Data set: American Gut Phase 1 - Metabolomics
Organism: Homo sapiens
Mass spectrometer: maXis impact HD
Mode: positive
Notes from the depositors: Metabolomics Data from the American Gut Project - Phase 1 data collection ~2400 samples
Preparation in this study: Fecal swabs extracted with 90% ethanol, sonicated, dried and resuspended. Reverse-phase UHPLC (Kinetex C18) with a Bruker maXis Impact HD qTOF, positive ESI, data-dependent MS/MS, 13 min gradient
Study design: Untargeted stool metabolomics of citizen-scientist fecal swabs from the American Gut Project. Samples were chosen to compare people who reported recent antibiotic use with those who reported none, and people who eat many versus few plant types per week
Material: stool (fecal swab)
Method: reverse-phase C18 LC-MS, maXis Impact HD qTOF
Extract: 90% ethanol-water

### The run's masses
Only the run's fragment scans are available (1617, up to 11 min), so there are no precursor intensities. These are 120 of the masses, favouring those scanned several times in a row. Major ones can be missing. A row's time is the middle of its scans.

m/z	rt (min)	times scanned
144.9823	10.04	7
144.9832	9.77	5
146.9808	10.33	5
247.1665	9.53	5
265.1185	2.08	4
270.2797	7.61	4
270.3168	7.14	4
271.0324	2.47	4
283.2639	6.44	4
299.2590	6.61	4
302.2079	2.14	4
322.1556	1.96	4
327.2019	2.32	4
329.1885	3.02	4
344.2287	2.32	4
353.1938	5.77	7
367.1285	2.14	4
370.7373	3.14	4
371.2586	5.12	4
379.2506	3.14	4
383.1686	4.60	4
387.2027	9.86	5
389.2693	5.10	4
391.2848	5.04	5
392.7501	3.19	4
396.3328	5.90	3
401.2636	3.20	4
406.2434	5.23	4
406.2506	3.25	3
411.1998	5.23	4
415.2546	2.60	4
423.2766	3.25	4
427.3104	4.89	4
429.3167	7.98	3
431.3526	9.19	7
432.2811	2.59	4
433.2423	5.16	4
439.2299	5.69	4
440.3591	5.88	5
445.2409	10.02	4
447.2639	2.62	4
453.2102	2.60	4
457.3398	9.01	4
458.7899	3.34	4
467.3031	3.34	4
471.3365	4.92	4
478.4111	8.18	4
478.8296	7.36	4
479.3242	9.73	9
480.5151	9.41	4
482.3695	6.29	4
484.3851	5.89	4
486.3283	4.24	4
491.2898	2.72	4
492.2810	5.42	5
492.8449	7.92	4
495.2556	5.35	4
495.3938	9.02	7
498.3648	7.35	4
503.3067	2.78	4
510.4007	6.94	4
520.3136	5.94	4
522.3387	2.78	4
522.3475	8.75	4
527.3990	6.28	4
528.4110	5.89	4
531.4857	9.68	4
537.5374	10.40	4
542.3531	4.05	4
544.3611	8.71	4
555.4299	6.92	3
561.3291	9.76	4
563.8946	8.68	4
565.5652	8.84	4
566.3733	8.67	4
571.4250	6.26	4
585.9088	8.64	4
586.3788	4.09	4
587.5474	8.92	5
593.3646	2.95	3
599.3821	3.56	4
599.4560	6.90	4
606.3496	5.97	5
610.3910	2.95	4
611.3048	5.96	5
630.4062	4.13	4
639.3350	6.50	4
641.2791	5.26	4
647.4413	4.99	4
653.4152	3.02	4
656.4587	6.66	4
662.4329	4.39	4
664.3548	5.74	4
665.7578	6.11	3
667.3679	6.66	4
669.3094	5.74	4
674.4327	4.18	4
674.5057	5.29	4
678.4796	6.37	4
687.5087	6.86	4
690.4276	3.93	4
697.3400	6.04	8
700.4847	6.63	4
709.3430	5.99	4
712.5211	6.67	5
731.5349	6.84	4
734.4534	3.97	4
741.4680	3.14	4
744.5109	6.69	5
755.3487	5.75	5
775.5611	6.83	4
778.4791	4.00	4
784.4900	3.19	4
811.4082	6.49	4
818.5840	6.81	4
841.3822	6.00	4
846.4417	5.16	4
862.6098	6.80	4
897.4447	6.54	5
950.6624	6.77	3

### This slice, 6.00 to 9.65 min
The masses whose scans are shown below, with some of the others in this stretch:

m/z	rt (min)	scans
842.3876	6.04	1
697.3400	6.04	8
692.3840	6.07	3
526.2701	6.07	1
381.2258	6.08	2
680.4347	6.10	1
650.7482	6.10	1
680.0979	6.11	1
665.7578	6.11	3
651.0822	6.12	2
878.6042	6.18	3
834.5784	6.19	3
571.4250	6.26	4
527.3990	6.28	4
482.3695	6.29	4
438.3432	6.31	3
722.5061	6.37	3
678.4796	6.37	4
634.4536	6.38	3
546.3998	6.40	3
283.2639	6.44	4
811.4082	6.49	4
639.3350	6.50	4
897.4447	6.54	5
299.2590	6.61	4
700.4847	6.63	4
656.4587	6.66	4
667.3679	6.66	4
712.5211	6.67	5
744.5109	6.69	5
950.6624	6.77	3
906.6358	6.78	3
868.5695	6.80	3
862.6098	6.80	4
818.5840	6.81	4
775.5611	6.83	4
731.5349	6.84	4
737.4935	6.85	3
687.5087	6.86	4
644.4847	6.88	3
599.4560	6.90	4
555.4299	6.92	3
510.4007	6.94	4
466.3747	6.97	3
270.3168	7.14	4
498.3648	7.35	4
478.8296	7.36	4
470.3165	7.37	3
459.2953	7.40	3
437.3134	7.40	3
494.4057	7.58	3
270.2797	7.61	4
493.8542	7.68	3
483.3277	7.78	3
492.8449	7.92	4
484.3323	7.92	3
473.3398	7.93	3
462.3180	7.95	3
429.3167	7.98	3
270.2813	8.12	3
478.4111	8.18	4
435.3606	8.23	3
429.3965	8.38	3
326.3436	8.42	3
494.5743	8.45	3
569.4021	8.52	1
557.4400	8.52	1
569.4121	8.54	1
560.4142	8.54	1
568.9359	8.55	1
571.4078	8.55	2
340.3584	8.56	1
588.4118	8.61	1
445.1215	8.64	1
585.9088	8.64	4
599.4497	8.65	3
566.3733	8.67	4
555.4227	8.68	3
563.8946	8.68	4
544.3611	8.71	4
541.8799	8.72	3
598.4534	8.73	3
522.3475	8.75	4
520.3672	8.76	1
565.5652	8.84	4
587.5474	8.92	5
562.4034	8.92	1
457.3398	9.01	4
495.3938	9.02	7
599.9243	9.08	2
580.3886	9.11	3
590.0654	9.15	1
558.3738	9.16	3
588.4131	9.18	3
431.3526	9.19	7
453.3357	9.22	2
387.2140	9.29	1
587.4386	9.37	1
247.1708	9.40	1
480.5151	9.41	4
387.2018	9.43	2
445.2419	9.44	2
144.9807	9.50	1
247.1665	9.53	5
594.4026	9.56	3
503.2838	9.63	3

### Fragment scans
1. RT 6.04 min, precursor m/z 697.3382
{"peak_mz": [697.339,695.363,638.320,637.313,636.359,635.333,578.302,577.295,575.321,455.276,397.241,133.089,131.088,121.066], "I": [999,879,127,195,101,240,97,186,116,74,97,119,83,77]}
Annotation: Best ion formula, uncertain: C33H54NaO14+. This scan alone may not settle the call.

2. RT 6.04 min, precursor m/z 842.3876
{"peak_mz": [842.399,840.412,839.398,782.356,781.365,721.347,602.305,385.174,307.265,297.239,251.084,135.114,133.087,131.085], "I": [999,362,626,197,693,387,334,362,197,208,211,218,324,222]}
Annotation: Low-mass fragments fit 131.085 C10H11+.

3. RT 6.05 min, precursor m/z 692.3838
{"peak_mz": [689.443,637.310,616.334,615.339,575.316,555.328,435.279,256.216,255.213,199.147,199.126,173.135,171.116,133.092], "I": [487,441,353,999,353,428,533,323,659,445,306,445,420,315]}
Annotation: Best ion formula, uncertain: C33H58NO14+. This scan alone may not settle the call.

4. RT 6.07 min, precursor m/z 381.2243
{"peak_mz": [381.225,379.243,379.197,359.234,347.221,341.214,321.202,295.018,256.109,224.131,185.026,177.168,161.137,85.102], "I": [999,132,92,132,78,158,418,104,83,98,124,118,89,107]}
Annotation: Best ion formula, uncertain: C19H34NaO6+. This scan alone may not settle the call.

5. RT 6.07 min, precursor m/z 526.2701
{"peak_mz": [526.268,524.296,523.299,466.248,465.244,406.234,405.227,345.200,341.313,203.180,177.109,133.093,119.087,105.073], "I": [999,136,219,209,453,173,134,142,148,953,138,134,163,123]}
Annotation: Not annotated.

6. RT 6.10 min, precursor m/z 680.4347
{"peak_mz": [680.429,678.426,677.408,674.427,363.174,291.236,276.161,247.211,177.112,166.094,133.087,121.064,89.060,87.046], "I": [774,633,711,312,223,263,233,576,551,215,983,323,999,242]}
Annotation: Best ion formula, uncertain: C30H67NO13P+.

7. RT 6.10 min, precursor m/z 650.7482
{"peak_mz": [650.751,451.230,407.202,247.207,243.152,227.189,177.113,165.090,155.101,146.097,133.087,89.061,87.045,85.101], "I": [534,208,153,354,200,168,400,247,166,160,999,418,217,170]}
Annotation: Low-mass fragments fit 146.097 C10H12N+, 85.101 C6H13+.

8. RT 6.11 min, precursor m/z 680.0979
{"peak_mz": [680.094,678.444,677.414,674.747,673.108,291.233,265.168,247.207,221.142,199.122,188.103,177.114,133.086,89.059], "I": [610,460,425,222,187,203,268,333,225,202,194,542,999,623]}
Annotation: Low-mass fragments fit 89.059 C4H9O2+. Commonly read as 89.059 (polyethylene glycol unit), though other structures fit.

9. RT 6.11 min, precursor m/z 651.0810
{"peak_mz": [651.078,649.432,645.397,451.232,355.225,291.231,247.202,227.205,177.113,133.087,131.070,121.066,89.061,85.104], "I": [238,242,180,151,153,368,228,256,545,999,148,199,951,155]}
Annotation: Low-mass fragments fit 131.070 C6H11O3+.

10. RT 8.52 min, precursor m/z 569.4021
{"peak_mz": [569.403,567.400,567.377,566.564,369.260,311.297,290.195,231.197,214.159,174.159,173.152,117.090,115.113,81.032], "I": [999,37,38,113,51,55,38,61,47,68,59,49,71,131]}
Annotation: Best ion formula, uncertain: C30H58NaO8+. This scan alone may not settle the call.

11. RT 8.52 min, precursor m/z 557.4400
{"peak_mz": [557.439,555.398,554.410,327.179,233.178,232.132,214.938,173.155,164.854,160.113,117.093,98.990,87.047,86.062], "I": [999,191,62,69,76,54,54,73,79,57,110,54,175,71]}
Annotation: Best ion formula, uncertain: C30H62NaO7+. Another ion of the same compound would help confirm this.

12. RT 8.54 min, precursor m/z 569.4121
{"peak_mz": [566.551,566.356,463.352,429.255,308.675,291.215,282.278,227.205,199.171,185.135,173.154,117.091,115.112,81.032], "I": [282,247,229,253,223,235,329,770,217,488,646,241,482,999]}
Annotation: Low-mass fragments fit 173.154 C10H21O2+, 115.112 C7H15O+.

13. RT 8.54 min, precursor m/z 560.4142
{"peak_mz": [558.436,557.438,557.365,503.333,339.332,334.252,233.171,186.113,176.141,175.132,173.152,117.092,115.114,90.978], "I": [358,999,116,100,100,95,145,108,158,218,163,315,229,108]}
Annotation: Low-mass fragments fit 117.092 C6H13O2+.

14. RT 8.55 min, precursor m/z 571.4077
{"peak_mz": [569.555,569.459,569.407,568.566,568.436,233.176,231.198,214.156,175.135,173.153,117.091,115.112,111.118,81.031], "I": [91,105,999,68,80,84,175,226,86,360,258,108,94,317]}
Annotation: Low-mass fragments fit 117.091 C6H13O2+, 115.112 C7H15O+.

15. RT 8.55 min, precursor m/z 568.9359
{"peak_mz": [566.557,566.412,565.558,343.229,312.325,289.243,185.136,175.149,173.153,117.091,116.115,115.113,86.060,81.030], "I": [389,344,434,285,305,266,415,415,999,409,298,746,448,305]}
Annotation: Low-mass fragments fit 117.091 C6H13O2+, 86.060 C4H8NO+.

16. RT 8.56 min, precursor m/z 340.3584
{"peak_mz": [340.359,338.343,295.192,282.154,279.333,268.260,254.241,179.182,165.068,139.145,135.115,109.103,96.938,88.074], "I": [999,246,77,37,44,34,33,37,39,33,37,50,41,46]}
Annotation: Ion formula C22H46NO+; adduct and structure open. This scan alone may not settle the call.

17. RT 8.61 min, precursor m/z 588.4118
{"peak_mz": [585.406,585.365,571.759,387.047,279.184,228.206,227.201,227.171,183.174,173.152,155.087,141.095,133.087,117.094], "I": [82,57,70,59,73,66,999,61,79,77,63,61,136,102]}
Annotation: Best ion formula, uncertain: C31H58NO9+. This scan alone may not settle the call. Confidence 0.71.
Peaks: m/z 183.174 C12H23O+ | m/z 227.201 C14H27O2+

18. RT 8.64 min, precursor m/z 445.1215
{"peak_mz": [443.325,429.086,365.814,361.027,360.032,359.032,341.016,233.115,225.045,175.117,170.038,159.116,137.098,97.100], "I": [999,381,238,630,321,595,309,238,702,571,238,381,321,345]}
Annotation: Low-mass fragments fit 159.116 C12H15+, 97.100 C7H13+.

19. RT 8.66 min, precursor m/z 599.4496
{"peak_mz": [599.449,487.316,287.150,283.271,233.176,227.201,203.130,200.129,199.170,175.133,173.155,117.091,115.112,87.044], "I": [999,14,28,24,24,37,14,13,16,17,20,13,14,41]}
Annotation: Best ion formula, uncertain: C32H64NaO8+. Another ion of the same compound would help confirm this.

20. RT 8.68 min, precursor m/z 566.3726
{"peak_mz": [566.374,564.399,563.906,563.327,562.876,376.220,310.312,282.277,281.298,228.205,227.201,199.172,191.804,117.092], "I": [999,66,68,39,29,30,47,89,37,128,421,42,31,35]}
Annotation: Low-mass fragments fit 117.092 C6H13O2+.

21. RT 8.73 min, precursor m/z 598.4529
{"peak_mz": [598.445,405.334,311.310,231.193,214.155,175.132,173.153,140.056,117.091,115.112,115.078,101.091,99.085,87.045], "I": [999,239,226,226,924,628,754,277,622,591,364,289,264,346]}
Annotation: Best ion formula, uncertain: C30H64NO10+. This scan alone may not settle the call.

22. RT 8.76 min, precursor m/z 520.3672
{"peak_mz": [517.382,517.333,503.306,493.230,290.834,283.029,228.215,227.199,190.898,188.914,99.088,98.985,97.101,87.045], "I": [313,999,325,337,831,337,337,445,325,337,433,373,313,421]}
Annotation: Low-mass fragments fit 97.101 C7H13+, 87.045 C4H7O2+.

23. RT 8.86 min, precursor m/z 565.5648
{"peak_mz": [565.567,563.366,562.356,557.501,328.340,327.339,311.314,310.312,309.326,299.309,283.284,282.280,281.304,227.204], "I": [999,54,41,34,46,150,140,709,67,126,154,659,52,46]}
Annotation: Best ion formula, uncertain: C36H73N2O2+. Confidence 0.58.
Peaks: m/z 282.280 C18H36NO+ | m/z 309.326 C20H41N2+ | m/z 310.312 C20H40NO+ | m/z 565.567 C36H73N2O2+ precursor
Structure candidates for C36H72N2O2 [M+H]+, most likely first: N-[2-(hexadecanoylamino)ethyl]octadecanamide, CCCCCCCCCCCCCCCCCC(=O)NCCNC(=O)CCCCCCCCCCCCCCC 0.14 | N-[4-(hexadecanoylamino)butyl]hexadecanamide, CCCCCCCCCCCCCCCC(=O)NCCCCNC(=O)CCCCCCCCCCCCCCC 0.11 | something else 0.75

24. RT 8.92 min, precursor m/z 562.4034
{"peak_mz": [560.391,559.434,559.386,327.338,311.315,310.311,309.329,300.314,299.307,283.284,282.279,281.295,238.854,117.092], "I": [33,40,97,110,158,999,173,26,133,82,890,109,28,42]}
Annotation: Best ion formula, uncertain: C33H57NO4P+. Confidence 0.52.
Peaks: m/z 282.279 C18H36NO+ | m/z 310.311 C20H40NO+
Structure candidates for C33H53O4P [M+NH4]+, most likely first: bis(2,4-ditert-butylphenyl) pentyl phosphate, CCCCCOP(=O)(Oc1ccc(C(C)(C)C)cc1C(C)(C)C)Oc1ccc(C(C)(C)C)cc1C(C)(C)C 0.12 | something else 0.88

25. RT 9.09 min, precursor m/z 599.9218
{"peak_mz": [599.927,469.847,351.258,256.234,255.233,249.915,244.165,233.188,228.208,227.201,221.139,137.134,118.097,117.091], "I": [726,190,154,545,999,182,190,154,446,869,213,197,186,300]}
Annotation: Low-mass fragments fit 118.097 C4H12N3O+, 117.091 C6H13O2+.

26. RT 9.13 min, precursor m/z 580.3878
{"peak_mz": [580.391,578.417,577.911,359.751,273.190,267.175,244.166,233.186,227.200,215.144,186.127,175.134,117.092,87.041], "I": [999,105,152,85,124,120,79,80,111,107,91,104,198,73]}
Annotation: Low-mass fragments fit 117.092 C6H13O2+.

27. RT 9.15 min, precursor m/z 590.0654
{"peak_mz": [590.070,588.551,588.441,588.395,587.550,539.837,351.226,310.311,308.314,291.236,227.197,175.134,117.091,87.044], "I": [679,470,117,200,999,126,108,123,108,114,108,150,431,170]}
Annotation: Likely inorganic or metal-containing ion. This scan alone may not settle the call. Confidence 0.72.

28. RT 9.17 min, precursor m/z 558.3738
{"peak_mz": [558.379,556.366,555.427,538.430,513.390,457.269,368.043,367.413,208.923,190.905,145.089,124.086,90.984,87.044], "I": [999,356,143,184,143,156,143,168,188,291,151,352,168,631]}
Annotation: Low-mass fragments fit 124.086 C6H10N3+, 87.044 C4H7O2+.

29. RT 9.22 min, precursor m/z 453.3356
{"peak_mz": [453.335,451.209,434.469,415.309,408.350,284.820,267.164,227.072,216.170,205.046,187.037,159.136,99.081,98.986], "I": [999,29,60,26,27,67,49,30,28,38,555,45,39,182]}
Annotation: Ion formula C30H45O3+; adduct and structure open. This scan alone may not settle the call.

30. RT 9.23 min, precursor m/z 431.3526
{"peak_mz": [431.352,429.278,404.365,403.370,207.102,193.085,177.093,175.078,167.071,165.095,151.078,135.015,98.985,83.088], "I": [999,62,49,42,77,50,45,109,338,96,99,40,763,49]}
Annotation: Best ion formula, uncertain: C28H47O3+. This scan alone may not settle the call.

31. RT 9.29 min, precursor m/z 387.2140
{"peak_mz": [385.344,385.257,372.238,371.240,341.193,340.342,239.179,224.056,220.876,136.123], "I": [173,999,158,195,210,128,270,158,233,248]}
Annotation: Best ion formula, uncertain: C21H32NaO5+.

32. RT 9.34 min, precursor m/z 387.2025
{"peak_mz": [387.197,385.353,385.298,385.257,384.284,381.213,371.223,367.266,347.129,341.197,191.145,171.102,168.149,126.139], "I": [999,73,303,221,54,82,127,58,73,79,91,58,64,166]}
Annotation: Losses from the precursor: CH2O2 to 341.197. Low-mass fragments fit 168.149 C9H18N3+.

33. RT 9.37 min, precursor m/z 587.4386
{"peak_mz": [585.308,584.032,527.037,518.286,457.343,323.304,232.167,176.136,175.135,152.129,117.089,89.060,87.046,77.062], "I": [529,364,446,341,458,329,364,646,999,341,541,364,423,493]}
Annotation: Low-mass fragments fit 89.060 C4H9O2+. Commonly read as 89.060 (polyethylene glycol unit), though other structures fit.

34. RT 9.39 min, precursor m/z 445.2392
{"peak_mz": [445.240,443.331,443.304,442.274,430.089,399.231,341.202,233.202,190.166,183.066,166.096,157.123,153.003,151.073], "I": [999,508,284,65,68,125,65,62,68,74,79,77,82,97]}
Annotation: Low-mass fragments fit 166.096 C8H12N3O+, 157.123 C9H17O2+.

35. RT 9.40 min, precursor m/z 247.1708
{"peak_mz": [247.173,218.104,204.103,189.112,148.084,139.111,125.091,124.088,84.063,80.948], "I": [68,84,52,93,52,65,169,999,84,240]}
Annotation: Best ion formula, uncertain: C16H23O2+. This scan alone may not settle the call. Confidence 0.86.
Peaks: m/z 139.111 C9H15O+ loss of C7H8O

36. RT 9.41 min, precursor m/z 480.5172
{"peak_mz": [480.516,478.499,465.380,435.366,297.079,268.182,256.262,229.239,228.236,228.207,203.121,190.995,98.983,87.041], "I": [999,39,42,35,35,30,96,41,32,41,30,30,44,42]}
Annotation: Best ion formula, uncertain: C32H66NO+. This scan alone may not settle the call.

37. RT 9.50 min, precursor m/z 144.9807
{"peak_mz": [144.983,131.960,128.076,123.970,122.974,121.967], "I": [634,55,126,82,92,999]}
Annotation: Likely inorganic or metal-containing ion. Confidence 0.65.

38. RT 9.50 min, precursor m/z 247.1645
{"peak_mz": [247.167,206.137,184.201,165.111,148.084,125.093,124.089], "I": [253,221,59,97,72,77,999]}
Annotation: Best ion formula, uncertain: C11H23N2O4+. This scan alone may not settle the call. Confidence 0.67.
Peaks: m/z 165.111 C7H17O4+ loss of C4H6N2 | m/z 206.137 C9H20NO4+ loss of C2H3N | m/z 247.167 C11H23N2O4+ precursor

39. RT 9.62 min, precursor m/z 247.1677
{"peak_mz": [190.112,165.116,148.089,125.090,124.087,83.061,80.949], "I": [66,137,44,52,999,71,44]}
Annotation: Best ion formula, uncertain: C12H19N6+. This scan alone may not settle the call. Confidence 0.88.
Peaks: m/z 83.061 C4H7N2+ loss of C8H12N4 | m/z 124.087 C6H10N3+ loss of C6H9N3

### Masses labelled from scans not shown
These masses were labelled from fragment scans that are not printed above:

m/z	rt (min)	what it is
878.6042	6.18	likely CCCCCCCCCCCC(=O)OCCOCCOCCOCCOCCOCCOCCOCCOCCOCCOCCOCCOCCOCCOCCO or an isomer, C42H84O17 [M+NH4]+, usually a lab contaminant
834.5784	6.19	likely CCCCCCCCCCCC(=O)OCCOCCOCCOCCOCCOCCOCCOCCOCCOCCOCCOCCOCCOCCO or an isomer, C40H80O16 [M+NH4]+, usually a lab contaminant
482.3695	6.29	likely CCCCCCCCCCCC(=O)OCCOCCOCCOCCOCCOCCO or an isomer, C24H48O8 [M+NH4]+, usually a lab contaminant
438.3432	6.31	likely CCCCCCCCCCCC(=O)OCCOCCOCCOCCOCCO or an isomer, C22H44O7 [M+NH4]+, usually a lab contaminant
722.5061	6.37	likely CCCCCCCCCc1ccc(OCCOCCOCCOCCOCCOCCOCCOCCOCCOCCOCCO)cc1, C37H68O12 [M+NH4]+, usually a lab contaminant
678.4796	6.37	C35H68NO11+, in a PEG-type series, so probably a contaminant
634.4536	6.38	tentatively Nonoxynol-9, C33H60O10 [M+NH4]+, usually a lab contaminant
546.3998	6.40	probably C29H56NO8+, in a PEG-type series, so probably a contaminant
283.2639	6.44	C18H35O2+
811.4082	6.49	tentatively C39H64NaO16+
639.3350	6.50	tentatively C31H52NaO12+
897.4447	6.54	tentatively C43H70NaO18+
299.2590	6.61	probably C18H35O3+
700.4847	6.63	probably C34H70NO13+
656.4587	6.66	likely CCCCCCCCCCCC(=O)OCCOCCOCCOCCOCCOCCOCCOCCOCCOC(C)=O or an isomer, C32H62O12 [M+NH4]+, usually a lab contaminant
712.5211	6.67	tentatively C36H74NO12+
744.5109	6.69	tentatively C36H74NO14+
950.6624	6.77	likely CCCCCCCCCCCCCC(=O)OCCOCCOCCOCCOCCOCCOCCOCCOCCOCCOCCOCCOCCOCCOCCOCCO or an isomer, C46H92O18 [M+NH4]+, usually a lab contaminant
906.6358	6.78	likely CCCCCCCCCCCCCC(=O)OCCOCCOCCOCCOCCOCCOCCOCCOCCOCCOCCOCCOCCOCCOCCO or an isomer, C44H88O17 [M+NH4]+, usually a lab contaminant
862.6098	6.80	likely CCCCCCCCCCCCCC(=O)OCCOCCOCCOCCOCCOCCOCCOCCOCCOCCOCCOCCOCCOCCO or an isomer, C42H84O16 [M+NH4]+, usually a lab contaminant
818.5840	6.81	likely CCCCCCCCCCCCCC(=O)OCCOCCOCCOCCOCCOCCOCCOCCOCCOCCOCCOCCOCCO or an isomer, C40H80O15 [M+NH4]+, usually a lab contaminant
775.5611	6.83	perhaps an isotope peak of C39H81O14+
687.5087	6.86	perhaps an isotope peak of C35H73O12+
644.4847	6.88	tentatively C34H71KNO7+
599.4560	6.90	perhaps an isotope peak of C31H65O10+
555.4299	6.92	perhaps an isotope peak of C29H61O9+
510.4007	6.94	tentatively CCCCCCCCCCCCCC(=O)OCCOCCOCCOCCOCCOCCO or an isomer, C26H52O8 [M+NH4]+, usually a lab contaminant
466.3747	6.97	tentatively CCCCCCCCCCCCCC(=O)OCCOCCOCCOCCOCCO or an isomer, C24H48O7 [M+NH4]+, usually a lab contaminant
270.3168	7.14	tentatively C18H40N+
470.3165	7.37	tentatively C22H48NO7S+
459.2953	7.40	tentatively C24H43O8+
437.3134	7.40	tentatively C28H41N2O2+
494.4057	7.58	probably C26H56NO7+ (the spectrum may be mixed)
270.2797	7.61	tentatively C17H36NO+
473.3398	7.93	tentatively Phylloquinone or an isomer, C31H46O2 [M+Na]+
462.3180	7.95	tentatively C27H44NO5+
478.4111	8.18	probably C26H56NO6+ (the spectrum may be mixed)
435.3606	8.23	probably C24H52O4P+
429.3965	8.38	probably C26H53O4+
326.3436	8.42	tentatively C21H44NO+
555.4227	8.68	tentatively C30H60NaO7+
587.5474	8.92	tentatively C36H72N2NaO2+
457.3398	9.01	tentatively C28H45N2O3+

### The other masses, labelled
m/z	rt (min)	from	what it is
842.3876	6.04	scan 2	unassigned
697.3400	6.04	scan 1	tentatively C33H54NaO14+
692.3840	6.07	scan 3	tentatively C33H58NO14+
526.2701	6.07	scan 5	unassigned
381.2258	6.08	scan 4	tentatively C19H34NaO6+
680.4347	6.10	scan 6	tentatively C30H67NO13P+
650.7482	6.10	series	probably a PEG-type polymer or detergent, in a series 44.026 Da apart in neutral mass
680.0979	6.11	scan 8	unassigned
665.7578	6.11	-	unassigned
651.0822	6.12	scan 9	unassigned
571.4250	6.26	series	probably a PEG-type polymer or detergent, in a series 44.026 Da apart in neutral mass
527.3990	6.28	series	probably a PEG-type polymer or detergent, in a series 44.026 Da apart in neutral mass
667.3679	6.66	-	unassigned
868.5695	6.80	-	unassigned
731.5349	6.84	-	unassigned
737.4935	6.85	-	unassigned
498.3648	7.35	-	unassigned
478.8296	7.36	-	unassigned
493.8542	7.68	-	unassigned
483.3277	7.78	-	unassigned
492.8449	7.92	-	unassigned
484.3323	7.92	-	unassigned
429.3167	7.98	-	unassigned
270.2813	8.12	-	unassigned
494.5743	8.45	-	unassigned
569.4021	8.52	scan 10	tentatively C30H58NaO8+
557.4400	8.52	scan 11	tentatively C30H62NaO7+
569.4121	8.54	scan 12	unassigned
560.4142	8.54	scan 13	unassigned
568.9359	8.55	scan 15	unassigned
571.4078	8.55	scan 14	unassigned
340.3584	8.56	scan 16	probably C22H46NO+
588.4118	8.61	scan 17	tentatively C31H58NO9+
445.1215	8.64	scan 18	unassigned
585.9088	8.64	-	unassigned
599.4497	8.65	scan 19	tentatively C32H64NaO8+
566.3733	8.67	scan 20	unassigned
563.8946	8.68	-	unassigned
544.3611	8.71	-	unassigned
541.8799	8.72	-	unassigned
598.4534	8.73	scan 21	tentatively C30H64NO10+
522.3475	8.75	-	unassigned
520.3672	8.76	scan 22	unassigned
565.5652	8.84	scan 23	tentatively C36H73N2O2+
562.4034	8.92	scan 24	tentatively C33H57NO4P+
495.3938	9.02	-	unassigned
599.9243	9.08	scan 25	unassigned
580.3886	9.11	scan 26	unassigned
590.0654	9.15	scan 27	probably an inorganic or metal-containing ion
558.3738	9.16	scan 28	unassigned
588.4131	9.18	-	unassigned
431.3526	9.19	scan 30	tentatively C28H47O3+
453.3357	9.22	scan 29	probably C30H45O3+
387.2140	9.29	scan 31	tentatively C21H32NaO5+
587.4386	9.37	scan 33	unassigned
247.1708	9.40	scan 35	tentatively C16H23O2+
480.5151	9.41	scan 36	tentatively C32H66NO+
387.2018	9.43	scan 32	unassigned
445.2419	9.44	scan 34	unassigned
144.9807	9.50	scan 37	probably an inorganic or metal-containing ion
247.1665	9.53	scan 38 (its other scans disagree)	tentatively C11H23N2O4+
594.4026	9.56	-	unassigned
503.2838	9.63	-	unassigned